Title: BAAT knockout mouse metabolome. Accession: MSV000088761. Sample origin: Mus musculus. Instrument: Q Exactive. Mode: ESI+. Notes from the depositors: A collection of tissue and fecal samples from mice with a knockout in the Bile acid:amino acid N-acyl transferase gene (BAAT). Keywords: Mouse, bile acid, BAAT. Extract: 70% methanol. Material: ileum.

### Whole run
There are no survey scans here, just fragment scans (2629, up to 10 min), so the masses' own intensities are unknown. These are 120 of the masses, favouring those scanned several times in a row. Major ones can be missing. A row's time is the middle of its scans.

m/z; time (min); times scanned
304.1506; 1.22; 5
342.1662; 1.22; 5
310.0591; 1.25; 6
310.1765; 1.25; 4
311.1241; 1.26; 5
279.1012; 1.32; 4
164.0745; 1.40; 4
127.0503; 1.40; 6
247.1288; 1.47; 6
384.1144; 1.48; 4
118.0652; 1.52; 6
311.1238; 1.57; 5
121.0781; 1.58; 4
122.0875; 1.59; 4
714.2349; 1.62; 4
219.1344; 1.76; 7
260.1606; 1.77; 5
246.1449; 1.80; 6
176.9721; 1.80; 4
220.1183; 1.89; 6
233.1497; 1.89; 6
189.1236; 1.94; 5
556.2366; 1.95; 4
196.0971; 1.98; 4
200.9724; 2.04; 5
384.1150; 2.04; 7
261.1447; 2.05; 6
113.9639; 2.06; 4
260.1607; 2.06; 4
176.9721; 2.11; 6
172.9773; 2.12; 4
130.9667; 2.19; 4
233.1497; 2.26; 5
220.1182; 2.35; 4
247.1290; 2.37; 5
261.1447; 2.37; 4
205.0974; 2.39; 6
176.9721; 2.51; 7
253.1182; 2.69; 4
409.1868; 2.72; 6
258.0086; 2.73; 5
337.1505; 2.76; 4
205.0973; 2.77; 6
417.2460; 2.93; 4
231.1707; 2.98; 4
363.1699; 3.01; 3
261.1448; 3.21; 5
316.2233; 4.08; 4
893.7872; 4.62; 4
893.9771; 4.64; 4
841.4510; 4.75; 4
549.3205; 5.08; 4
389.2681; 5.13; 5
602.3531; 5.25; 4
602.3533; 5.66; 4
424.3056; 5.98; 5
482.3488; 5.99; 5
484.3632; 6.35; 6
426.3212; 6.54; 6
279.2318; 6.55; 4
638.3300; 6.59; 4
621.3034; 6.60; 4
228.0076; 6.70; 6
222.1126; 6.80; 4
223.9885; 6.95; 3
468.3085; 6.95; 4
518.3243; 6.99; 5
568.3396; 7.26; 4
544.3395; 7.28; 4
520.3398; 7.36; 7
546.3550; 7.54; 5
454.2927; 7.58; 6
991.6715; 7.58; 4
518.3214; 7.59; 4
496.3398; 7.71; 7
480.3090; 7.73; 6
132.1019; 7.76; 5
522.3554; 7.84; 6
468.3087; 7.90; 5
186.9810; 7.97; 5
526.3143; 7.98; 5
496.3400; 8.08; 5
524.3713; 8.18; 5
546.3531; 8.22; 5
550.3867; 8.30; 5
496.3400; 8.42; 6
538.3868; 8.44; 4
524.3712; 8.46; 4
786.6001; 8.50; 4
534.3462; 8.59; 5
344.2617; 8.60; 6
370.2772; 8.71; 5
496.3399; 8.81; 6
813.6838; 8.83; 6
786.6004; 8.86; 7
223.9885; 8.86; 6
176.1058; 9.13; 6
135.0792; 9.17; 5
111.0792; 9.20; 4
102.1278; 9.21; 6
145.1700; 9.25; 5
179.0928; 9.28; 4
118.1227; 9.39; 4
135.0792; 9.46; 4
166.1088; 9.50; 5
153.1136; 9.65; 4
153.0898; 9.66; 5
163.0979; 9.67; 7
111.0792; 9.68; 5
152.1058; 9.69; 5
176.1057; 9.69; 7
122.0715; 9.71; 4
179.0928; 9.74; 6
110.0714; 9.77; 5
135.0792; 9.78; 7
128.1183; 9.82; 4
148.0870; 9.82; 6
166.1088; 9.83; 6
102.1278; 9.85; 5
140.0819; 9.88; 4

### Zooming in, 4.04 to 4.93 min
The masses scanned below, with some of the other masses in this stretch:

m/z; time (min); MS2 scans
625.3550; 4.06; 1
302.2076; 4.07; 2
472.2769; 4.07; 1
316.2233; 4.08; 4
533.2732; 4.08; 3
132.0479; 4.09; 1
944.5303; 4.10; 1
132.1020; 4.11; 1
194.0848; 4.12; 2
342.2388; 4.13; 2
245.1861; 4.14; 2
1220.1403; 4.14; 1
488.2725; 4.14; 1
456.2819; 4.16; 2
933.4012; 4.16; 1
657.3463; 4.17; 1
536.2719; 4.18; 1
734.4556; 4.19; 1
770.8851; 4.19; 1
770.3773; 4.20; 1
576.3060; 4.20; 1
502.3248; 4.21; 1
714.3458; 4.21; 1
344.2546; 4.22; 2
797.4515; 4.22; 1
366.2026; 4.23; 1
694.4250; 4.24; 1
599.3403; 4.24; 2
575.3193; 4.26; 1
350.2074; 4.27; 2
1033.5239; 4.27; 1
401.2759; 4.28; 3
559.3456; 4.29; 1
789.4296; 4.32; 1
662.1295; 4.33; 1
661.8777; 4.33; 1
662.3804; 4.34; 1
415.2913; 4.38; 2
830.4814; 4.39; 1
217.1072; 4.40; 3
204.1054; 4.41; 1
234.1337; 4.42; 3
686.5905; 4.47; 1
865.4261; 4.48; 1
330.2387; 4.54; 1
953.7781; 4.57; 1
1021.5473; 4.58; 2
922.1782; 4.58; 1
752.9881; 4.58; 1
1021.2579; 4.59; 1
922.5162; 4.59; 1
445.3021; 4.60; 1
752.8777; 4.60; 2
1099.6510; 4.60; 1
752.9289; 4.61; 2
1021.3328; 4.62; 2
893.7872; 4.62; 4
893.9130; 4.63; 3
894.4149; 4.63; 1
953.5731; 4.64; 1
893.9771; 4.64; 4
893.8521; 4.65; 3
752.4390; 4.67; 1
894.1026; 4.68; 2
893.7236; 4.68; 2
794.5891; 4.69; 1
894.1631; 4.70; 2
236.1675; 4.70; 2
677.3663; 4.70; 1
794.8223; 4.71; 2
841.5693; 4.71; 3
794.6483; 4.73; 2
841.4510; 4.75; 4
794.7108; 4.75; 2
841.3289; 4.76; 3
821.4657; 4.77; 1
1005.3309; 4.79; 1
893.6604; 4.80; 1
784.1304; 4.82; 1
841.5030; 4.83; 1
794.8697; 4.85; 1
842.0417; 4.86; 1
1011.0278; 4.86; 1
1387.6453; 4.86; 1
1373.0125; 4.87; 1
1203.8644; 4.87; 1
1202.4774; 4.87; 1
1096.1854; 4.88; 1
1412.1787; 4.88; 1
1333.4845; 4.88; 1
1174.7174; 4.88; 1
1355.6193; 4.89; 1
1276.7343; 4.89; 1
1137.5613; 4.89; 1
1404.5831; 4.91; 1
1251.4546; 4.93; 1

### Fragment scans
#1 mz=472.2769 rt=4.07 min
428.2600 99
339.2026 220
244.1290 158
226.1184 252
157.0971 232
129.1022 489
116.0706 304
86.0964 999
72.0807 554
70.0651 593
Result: Likely formula C21H37N5O7 ([M+H]+, ion C21H38N5O7+).
Peak assignments: 339.2026 C16H27N4O4+ | 244.1290 C10H18N3O4+ | 226.1184 C10H16N3O3+ | 157.0971 C7H13N2O2+ | 129.1022 C6H13N2O+ | 116.0706 C5H10NO2+ | 86.0964 C5H12N+ | 72.0807 C4H10N+ | 70.0651 C4H8N+

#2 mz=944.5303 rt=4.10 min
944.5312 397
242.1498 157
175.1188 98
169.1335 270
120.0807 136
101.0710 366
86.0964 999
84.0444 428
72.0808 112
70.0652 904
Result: Best ion formula, uncertain: C43H70N13O11+.
Peak assignments: 944.5312 C43H70N13O11+ (precursor) | 242.1498 C11H20N3O3+ | 175.1188 C6H15N4O2+ | 169.1335 C9H17N2O+ | 120.0807 C8H10N+ | 101.0710 C4H9N2O+ | 86.0964 C5H12N+ | 84.0444 C4H6NO+ | 72.0808 C4H10N+ | 70.0652 C4H8N+

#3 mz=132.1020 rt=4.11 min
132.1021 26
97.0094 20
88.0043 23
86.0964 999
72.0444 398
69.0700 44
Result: [M+H]+ of C6H13NO2; a weak lead is Leucine, CC(C)CC(N)C(=O)O or something close to it.
Peak assignments: 132.1021 C6H14NO2+ (precursor) | 86.0964 C5H12N+ | 72.0444 C3H6NO+ | 69.0700 C5H9+

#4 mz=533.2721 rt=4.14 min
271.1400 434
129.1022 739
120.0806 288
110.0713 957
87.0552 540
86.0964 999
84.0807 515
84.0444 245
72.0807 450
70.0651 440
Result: Likely formula C25H36N6O7 ([M+H]+, ion C25H37N6O7+). This scan alone may not settle the call.
Ranked candidates for C25H36N6O7 [M+H]+: CC(C)C(NC(=O)CN)C(=O)NC(CC(N)=O)C(=O)NC(Cc1ccccc1)C(=O)N1CCCC1C(=O)O (0.45) | not listed (0.55)
Peak assignments: 271.1400 C11H19N4O4+ | 129.1022 C6H13N2O+ | 120.0806 C8H10N+ | 110.0713 C5H8N3+ | 87.0552 C3H7N2O+ | 86.0964 C5H12N+ | 84.0807 C5H10N+ | 84.0444 C4H6NO+ | 72.0807 C4H10N+ | 70.0651 C4H8N+

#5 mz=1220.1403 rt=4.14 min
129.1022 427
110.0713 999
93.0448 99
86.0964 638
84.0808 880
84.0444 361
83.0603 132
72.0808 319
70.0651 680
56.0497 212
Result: Fragments with one fitting formula: 129.1022 C6H13N2O+, 110.0713 C5H8N3+, 93.0448 C5H5N2+, 86.0964 C5H12N+, 84.0808 C5H10N+, 84.0444 C4H6NO+, 83.0603 C4H7N2+, 72.0808 C4H10N+, 70.0651 C4H8N+, 56.0497 C3H6N+.

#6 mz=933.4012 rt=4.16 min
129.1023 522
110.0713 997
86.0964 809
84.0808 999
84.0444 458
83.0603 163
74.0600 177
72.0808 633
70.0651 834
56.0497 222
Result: Fragments with one fitting formula: 129.1023 C6H13N2O+, 110.0713 C5H8N3+, 86.0964 C5H12N+, 84.0808 C5H10N+, 84.0444 C4H6NO+, 83.0603 C4H7N2+, 74.0600 C3H8NO+, 72.0808 C4H10N+, 70.0651 C4H8N+, 56.0497 C3H6N+.

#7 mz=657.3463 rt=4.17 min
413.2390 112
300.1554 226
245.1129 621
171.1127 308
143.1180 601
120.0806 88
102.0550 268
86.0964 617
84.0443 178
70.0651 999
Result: Best ion formula, uncertain: C29H49N6O11+.
Peak assignments: 300.1554 C13H22N3O5+ | 245.1129 C10H17N2O5+ | 171.1127 C8H15N2O2+ | 143.1180 C7H15N2O+ | 120.0806 C8H10N+ | 102.0550 C4H8NO2+ | 86.0964 C5H12N+ | 84.0443 C4H6NO+ | 70.0651 C4H8N+

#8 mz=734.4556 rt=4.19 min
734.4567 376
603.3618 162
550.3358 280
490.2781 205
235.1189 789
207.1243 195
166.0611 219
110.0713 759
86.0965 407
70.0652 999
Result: Likely formula C35H59N9O8 ([M+H]+, ion C35H60N9O8+). Likely class: Polypeptides.
Peak assignments: 734.4567 C35H60N9O8+ (precursor) | 490.2781 C23H36N7O5+ | 235.1189 C11H15N4O2+ | 207.1243 C10H15N4O+ | 166.0611 C7H8N3O2+ | 110.0713 C5H8N3+ | 86.0965 C5H12N+ | 70.0652 C4H8N+

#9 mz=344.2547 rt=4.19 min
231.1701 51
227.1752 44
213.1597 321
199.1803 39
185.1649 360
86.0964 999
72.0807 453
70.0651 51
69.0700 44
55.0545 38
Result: Likely formula C17H33N3O4 ([M+H]+, ion C17H34N3O4+).
Ranked candidates for C17H33N3O4 [M+H]+: Val-Ile-Ile, CCC(C)C(NC(=O)C(NC(=O)C(N)C(C)C)C(C)CC)C(=O)O (0.06) | Val-Ile-Leu, CCC(C)C(NC(=O)C(N)C(C)C)C(=O)NC(CC(C)C)C(=O)O (0.04) | Val-Leu-Ile, CCC(C)C(NC(=O)C(CC(C)C)NC(=O)C(N)C(C)C)C(=O)O (0.03) | not listed (0.87)
Peak assignments: 231.1701 C11H23N2O3+ | 227.1752 C12H23N2O2+ | 213.1597 C11H21N2O2+ | 185.1649 C10H21N2O+ | 86.0964 C5H12N+ | 72.0807 C4H10N+ | 70.0651 C4H8N+ | 69.0700 C5H9+

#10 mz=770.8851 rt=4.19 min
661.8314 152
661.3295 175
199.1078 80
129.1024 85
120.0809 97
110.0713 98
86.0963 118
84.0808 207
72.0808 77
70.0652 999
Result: Fragments with one fitting formula: 129.1024 C6H13N2O+, 120.0809 C8H10N+, 110.0713 C5H8N3+, 86.0963 C5H12N+, 84.0808 C5H10N+, 72.0808 C4H10N+, 70.0652 C4H8N+.

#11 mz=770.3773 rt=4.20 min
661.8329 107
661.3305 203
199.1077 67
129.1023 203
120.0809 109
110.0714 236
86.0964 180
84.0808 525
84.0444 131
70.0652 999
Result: Fragments with one fitting formula: 129.1023 C6H13N2O+, 120.0809 C8H10N+, 110.0714 C5H8N3+, 86.0964 C5H12N+, 84.0808 C5H10N+, 84.0444 C4H6NO+, 70.0652 C4H8N+.

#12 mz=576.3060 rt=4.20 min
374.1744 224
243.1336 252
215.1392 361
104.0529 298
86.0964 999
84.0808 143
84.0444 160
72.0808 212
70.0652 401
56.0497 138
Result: Best ion formula, uncertain: C25H46N5O8S+.
Peak assignments: 374.1744 C16H28N3O5S+ | 243.1336 C11H19N2O4+ | 215.1392 C10H19N2O3+ | 104.0529 C4H10NS+ | 86.0964 C5H12N+ | 84.0808 C5H10N+ | 84.0444 C4H6NO+ | 72.0808 C4H10N+ | 70.0652 C4H8N+ | 56.0497 C3H6N+

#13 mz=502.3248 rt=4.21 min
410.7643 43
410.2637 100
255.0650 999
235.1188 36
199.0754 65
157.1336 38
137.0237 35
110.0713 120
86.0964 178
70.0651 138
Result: Likely formula C23H43N5O7 ([M+H]+, ion C23H44N5O7+). This scan alone may not settle the call.
Peak assignments: 410.2637 C21H36N3O5+ | 255.0650 C15H11O4+ | 199.0754 C13H11O2+ | 110.0713 C5H8N3+ | 86.0964 C5H12N+ | 70.0651 C4H8N+

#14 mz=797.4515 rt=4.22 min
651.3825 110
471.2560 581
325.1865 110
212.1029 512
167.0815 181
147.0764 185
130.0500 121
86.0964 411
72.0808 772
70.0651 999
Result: Likely formula C35H60N10O11 ([M+H]+, ion C35H61N10O11+).
Peak assignments: 651.3825 C30H51N8O8+ | 212.1029 C9H14N3O3+ | 167.0815 C8H11N2O2+ | 147.0764 C5H11N2O3+ | 130.0500 C5H8NO3+ | 86.0964 C5H12N+ | 72.0808 C4H10N+ | 70.0651 C4H8N+

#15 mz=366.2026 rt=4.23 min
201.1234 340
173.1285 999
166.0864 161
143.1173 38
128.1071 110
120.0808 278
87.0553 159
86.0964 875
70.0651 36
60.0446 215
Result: [M+H]+ of C18H27N3O5; a weak lead is Ser-Leu-Phe, CC(C)CC(NC(=O)C(N)CO)C(=O)NC(Cc1ccccc1)C(=O)O or something close to it.
Ranked candidates for C18H27N3O5 [M+H]+: Ser-Leu-Phe, CC(C)CC(NC(=O)C(N)CO)C(=O)NC(Cc1ccccc1)C(=O)O (0.26) | Ser-Ile-Phe, CCC(C)C(NC(=O)C(N)CO)C(=O)NC(Cc1ccccc1)C(=O)O (0.07) | not listed (0.67)
Peak assignments: 201.1234 C9H17N2O3+ | 173.1285 C8H17N2O2+ | 166.0864 C9H12NO2+ | 128.1071 C7H14NO+ | 120.0808 C8H10N+ | 87.0553 C3H7N2O+ | 86.0964 C5H12N+ | 60.0446 C2H6NO+

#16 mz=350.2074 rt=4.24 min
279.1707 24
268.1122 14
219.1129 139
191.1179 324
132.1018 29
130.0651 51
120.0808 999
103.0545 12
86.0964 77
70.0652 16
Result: Likely formula C18H27N3O4 ([M+H]+, ion C18H28N3O4+).
Ranked candidates for C18H27N3O4 [M+H]+: Ala-Phe-Leu, CC(C)CC(NC(=O)C(Cc1ccccc1)NC(=O)C(C)N)C(=O)O (0.16) | Ala-Phe-Ile, CCC(C)C(NC(=O)C(Cc1ccccc1)NC(=O)C(C)N)C(=O)O (0.12) | not listed (0.72)
Peak assignments: 219.1129 C12H15N2O2+ | 191.1179 C11H15N2O+ | 130.0651 C9H8N+ | 120.0808 C8H10N+ | 86.0964 C5H12N+

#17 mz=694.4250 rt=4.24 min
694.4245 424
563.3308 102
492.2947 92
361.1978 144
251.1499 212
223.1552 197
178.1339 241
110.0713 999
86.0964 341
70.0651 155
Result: Likely formula C32H55N9O8 ([M+H]+, ion C32H56N9O8+).
Peak assignments: 694.4245 C32H56N9O8+ (precursor) | 223.1552 C11H19N4O+ | 178.1339 C10H16N3+ | 110.0713 C5H8N3+ | 86.0964 C5H12N+ | 70.0651 C4H8N+

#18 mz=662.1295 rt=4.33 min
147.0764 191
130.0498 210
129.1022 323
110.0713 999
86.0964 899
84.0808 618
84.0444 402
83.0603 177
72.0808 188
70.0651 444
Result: Fragments with one fitting formula: 147.0764 C5H11N2O3+, 130.0498 C5H8NO3+, 129.1022 C6H13N2O+, 110.0713 C5H8N3+, 86.0964 C5H12N+, 84.0808 C5H10N+, 84.0444 C4H6NO+, 83.0603 C4H7N2+, 72.0808 C4H10N+, 70.0651 C4H8N+.

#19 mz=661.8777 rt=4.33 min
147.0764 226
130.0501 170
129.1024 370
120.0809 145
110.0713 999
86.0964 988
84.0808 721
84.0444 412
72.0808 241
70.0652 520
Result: Fragments with one fitting formula: 147.0764 C5H11N2O3+, 130.0501 C5H8NO3+, 129.1024 C6H13N2O+, 120.0809 C8H10N+, 110.0713 C5H8N3+, 86.0964 C5H12N+, 84.0808 C5H10N+, 84.0444 C4H6NO+, 72.0808 C4H10N+, 70.0652 C4H8N+.

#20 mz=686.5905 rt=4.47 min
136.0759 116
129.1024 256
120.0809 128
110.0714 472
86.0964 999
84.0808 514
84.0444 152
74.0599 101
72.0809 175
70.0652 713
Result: Fragments with one fitting formula: 136.0759 C8H10NO+, 129.1024 C6H13N2O+, 120.0809 C8H10N+, 110.0714 C5H8N3+, 86.0964 C5H12N+, 84.0808 C5H10N+, 84.0444 C4H6NO+, 74.0599 C3H8NO+, 72.0809 C4H10N+, 70.0652 C4H8N+.

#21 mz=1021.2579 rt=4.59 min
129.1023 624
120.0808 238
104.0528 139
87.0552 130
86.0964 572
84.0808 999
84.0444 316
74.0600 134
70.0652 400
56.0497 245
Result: Fragments with one fitting formula: 129.1023 C6H13N2O+, 120.0808 C8H10N+, 87.0552 C3H7N2O+, 86.0964 C5H12N+, 84.0808 C5H10N+, 84.0444 C4H6NO+, 74.0600 C3H8NO+, 70.0652 C4H8N+, 56.0497 C3H6N+.

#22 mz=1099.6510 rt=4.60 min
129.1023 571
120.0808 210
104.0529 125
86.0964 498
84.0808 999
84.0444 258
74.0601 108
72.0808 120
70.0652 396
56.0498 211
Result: Fragments with one fitting formula: 129.1023 C6H13N2O+, 120.0808 C8H10N+, 86.0964 C5H12N+, 84.0808 C5H10N+, 84.0444 C4H6NO+, 74.0601 C3H8NO+, 72.0808 C4H10N+, 70.0652 C4H8N+, 56.0498 C3H6N+.

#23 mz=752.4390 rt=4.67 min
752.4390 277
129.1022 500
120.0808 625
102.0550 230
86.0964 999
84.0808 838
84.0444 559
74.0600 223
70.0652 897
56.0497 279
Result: Fragments with one fitting formula: 129.1022 C6H13N2O+, 120.0808 C8H10N+, 102.0550 C4H8NO2+, 86.0964 C5H12N+, 84.0808 C5H10N+, 84.0444 C4H6NO+, 74.0600 C3H8NO+, 70.0652 C4H8N+, 56.0497 C3H6N+.

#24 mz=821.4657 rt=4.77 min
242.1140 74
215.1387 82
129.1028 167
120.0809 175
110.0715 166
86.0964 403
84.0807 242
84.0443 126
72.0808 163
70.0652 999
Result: Fragments with one fitting formula: 129.1028 C6H13N2O+, 120.0809 C8H10N+, 110.0715 C5H8N3+, 86.0964 C5H12N+, 84.0807 C5H10N+, 84.0443 C4H6NO+, 72.0808 C4H10N+, 70.0652 C4H8N+.

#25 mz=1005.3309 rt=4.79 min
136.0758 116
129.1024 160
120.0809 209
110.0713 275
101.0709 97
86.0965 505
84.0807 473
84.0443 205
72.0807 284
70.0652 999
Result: Fragments with one fitting formula: 136.0758 C8H10NO+, 129.1024 C6H13N2O+, 120.0809 C8H10N+, 110.0713 C5H8N3+, 101.0709 C4H9N2O+, 86.0965 C5H12N+, 84.0807 C5H10N+, 84.0443 C4H6NO+, 72.0807 C4H10N+, 70.0652 C4H8N+.

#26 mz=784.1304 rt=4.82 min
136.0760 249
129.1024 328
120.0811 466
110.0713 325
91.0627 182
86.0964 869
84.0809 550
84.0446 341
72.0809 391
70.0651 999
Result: Fragments with one fitting formula: 136.0760 C8H10NO+, 129.1024 C6H13N2O+, 120.0811 C8H10N+, 110.0713 C5H8N3+, 86.0964 C5H12N+, 84.0809 C5H10N+, 84.0446 C4H6NO+, 72.0809 C4H10N+, 70.0651 C4H8N+.

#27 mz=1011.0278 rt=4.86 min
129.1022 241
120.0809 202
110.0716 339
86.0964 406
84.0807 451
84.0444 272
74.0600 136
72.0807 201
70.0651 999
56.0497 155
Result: Fragments with one fitting formula: 129.1022 C6H13N2O+, 120.0809 C8H10N+, 110.0716 C5H8N3+, 86.0964 C5H12N+, 84.0807 C5H10N+, 84.0444 C4H6NO+, 74.0600 C3H8NO+, 72.0807 C4H10N+, 70.0651 C4H8N+, 56.0497 C3H6N+.

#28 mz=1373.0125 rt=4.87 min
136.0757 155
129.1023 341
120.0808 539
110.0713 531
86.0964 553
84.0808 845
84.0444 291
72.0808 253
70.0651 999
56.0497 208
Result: Fragments with one fitting formula: 136.0757 C8H10NO+, 129.1023 C6H13N2O+, 120.0808 C8H10N+, 110.0713 C5H8N3+, 86.0964 C5H12N+, 84.0808 C5H10N+, 84.0444 C4H6NO+, 72.0808 C4H10N+, 70.0651 C4H8N+, 56.0497 C3H6N+.

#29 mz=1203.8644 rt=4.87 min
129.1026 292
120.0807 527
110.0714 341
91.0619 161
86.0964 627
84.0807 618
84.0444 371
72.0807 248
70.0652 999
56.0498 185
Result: Fragments with one fitting formula: 129.1026 C6H13N2O+, 120.0807 C8H10N+, 110.0714 C5H8N3+, 86.0964 C5H12N+, 84.0807 C5H10N+, 84.0444 C4H6NO+, 72.0807 C4H10N+, 70.0652 C4H8N+, 56.0498 C3H6N+.

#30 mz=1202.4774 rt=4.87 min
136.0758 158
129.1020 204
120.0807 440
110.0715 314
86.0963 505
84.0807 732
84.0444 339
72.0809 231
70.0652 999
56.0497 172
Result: Fragments with one fitting formula: 136.0758 C8H10NO+, 129.1020 C6H13N2O+, 120.0807 C8H10N+, 110.0715 C5H8N3+, 86.0963 C5H12N+, 84.0807 C5H10N+, 84.0444 C4H6NO+, 72.0809 C4H10N+, 70.0652 C4H8N+, 56.0497 C3H6N+.

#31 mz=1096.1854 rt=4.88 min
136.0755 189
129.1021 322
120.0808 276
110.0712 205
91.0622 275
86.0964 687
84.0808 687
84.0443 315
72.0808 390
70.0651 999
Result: Fragments with one fitting formula: 136.0755 C8H10NO+, 129.1021 C6H13N2O+, 120.0808 C8H10N+, 110.0712 C5H8N3+, 86.0964 C5H12N+, 84.0808 C5H10N+, 84.0443 C4H6NO+, 72.0808 C4H10N+, 70.0651 C4H8N+.

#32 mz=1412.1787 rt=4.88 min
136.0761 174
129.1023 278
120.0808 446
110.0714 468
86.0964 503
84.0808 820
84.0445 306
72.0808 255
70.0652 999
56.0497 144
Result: Fragments with one fitting formula: 136.0761 C8H10NO+, 129.1023 C6H13N2O+, 120.0808 C8H10N+, 110.0714 C5H8N3+, 86.0964 C5H12N+, 84.0808 C5H10N+, 84.0445 C4H6NO+, 72.0808 C4H10N+, 70.0652 C4H8N+, 56.0497 C3H6N+.

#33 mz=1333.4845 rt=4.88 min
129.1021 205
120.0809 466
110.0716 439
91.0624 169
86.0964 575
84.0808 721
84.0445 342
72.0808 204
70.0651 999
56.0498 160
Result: Fragments with one fitting formula: 129.1021 C6H13N2O+, 120.0809 C8H10N+, 110.0716 C5H8N3+, 86.0964 C5H12N+, 84.0808 C5H10N+, 84.0445 C4H6NO+, 72.0808 C4H10N+, 70.0651 C4H8N+, 56.0498 C3H6N+.

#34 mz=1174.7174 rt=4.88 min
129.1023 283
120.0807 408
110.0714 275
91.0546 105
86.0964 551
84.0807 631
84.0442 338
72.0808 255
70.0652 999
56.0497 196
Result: Fragments with one fitting formula: 129.1023 C6H13N2O+, 120.0807 C8H10N+, 110.0714 C5H8N3+, 91.0546 C7H7+, 86.0964 C5H12N+, 84.0807 C5H10N+, 84.0442 C4H6NO+, 72.0808 C4H10N+, 70.0652 C4H8N+, 56.0497 C3H6N+.

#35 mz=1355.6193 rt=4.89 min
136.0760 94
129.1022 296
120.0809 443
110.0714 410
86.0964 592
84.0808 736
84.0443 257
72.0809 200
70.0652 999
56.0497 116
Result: Fragments with one fitting formula: 136.0760 C8H10NO+, 129.1022 C6H13N2O+, 120.0809 C8H10N+, 110.0714 C5H8N3+, 86.0964 C5H12N+, 84.0808 C5H10N+, 84.0443 C4H6NO+, 72.0809 C4H10N+, 70.0652 C4H8N+, 56.0497 C3H6N+.

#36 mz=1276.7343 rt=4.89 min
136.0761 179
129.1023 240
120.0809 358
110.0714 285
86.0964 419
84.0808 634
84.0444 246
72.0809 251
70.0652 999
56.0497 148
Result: Fragments with one fitting formula: 136.0761 C8H10NO+, 129.1023 C6H13N2O+, 120.0809 C8H10N+, 110.0714 C5H8N3+, 86.0964 C5H12N+, 84.0808 C5H10N+, 84.0444 C4H6NO+, 72.0809 C4H10N+, 70.0652 C4H8N+, 56.0497 C3H6N+.

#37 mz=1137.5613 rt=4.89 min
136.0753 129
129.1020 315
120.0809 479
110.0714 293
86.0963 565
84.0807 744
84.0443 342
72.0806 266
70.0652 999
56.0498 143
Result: Best ion formula, uncertain: C56H78N10NaO14+. Another ion of the same compound would help confirm this.
Peak assignments: 136.0753 C8H10NO+ | 129.1020 C6H13N2O+ | 120.0809 C8H10N+ | 110.0714 C5H8N3+ | 86.0963 C5H12N+ | 84.0807 C5H10N+ | 84.0443 C4H6NO+ | 72.0806 C4H10N+ | 70.0652 C4H8N+ | 56.0498 C3H6N+

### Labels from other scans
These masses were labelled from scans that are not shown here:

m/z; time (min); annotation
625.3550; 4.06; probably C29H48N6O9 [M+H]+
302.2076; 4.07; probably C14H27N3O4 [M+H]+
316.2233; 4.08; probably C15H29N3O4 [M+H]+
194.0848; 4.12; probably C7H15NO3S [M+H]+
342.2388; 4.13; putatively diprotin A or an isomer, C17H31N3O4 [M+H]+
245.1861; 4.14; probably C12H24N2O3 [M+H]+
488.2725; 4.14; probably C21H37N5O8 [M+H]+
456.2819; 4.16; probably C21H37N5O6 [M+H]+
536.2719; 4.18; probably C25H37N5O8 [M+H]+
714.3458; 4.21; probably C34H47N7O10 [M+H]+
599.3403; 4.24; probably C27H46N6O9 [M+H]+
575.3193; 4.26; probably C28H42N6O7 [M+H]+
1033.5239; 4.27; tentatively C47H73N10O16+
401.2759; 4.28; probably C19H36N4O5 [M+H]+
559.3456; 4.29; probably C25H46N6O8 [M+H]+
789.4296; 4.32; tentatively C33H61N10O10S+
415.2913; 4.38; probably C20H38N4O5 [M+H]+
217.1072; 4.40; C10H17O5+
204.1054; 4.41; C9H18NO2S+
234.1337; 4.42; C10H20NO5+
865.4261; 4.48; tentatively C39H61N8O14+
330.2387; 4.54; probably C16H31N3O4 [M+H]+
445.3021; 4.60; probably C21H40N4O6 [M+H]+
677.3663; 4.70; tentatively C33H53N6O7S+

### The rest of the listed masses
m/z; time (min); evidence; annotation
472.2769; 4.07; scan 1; probably C21H37N5O7 [M+H]+
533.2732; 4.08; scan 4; probably C25H36N6O7 [M+H]+
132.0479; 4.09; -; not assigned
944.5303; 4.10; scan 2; tentatively C43H70N13O11+
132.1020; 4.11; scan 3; tentatively Leucine or an isomer, C6H13NO2 [M+H]+
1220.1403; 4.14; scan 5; not assigned
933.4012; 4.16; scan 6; not assigned
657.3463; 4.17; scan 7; tentatively C29H49N6O11+
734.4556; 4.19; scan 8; probably C35H59N9O8 [M+H]+
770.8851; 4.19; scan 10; not assigned
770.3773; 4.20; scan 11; not assigned
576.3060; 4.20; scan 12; tentatively C25H46N5O8S+
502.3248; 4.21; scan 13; probably C23H43N5O7 [M+H]+
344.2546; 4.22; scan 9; probably C17H33N3O4 [M+H]+
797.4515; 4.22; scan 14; probably C35H60N10O11 [M+H]+
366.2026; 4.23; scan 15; tentatively Ser-Leu-Phe or an isomer, C18H27N3O5 [M+H]+
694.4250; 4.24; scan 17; probably C32H55N9O8 [M+H]+
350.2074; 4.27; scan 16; probably C18H27N3O4 [M+H]+
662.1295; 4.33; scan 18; not assigned
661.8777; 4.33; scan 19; not assigned
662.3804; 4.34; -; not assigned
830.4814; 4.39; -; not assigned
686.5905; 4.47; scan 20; not assigned
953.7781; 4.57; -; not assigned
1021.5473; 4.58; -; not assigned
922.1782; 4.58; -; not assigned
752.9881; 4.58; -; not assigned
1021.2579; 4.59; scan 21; not assigned
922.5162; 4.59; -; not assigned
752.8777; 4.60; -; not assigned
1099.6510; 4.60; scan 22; not assigned
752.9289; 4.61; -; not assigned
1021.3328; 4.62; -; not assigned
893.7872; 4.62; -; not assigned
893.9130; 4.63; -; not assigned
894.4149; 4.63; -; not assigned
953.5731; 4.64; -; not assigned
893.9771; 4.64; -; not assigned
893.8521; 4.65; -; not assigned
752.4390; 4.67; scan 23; not assigned
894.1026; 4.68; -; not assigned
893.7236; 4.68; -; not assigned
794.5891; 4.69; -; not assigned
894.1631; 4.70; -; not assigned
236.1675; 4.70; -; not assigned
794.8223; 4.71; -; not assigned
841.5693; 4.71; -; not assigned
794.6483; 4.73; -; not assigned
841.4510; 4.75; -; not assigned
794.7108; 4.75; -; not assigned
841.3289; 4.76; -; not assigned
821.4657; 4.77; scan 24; not assigned
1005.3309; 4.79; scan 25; not assigned
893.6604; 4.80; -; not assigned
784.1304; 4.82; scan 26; not assigned
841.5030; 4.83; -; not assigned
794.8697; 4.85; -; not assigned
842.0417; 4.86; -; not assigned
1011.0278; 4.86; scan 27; not assigned
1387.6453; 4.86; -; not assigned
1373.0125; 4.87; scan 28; not assigned
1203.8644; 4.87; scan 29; not assigned
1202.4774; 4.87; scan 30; not assigned
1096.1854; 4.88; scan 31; not assigned
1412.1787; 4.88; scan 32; not assigned
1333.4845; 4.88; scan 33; not assigned
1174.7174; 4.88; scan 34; not assigned
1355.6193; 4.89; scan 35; not assigned
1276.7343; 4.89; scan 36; not assigned
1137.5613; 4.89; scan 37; tentatively C56H78N10NaO14+
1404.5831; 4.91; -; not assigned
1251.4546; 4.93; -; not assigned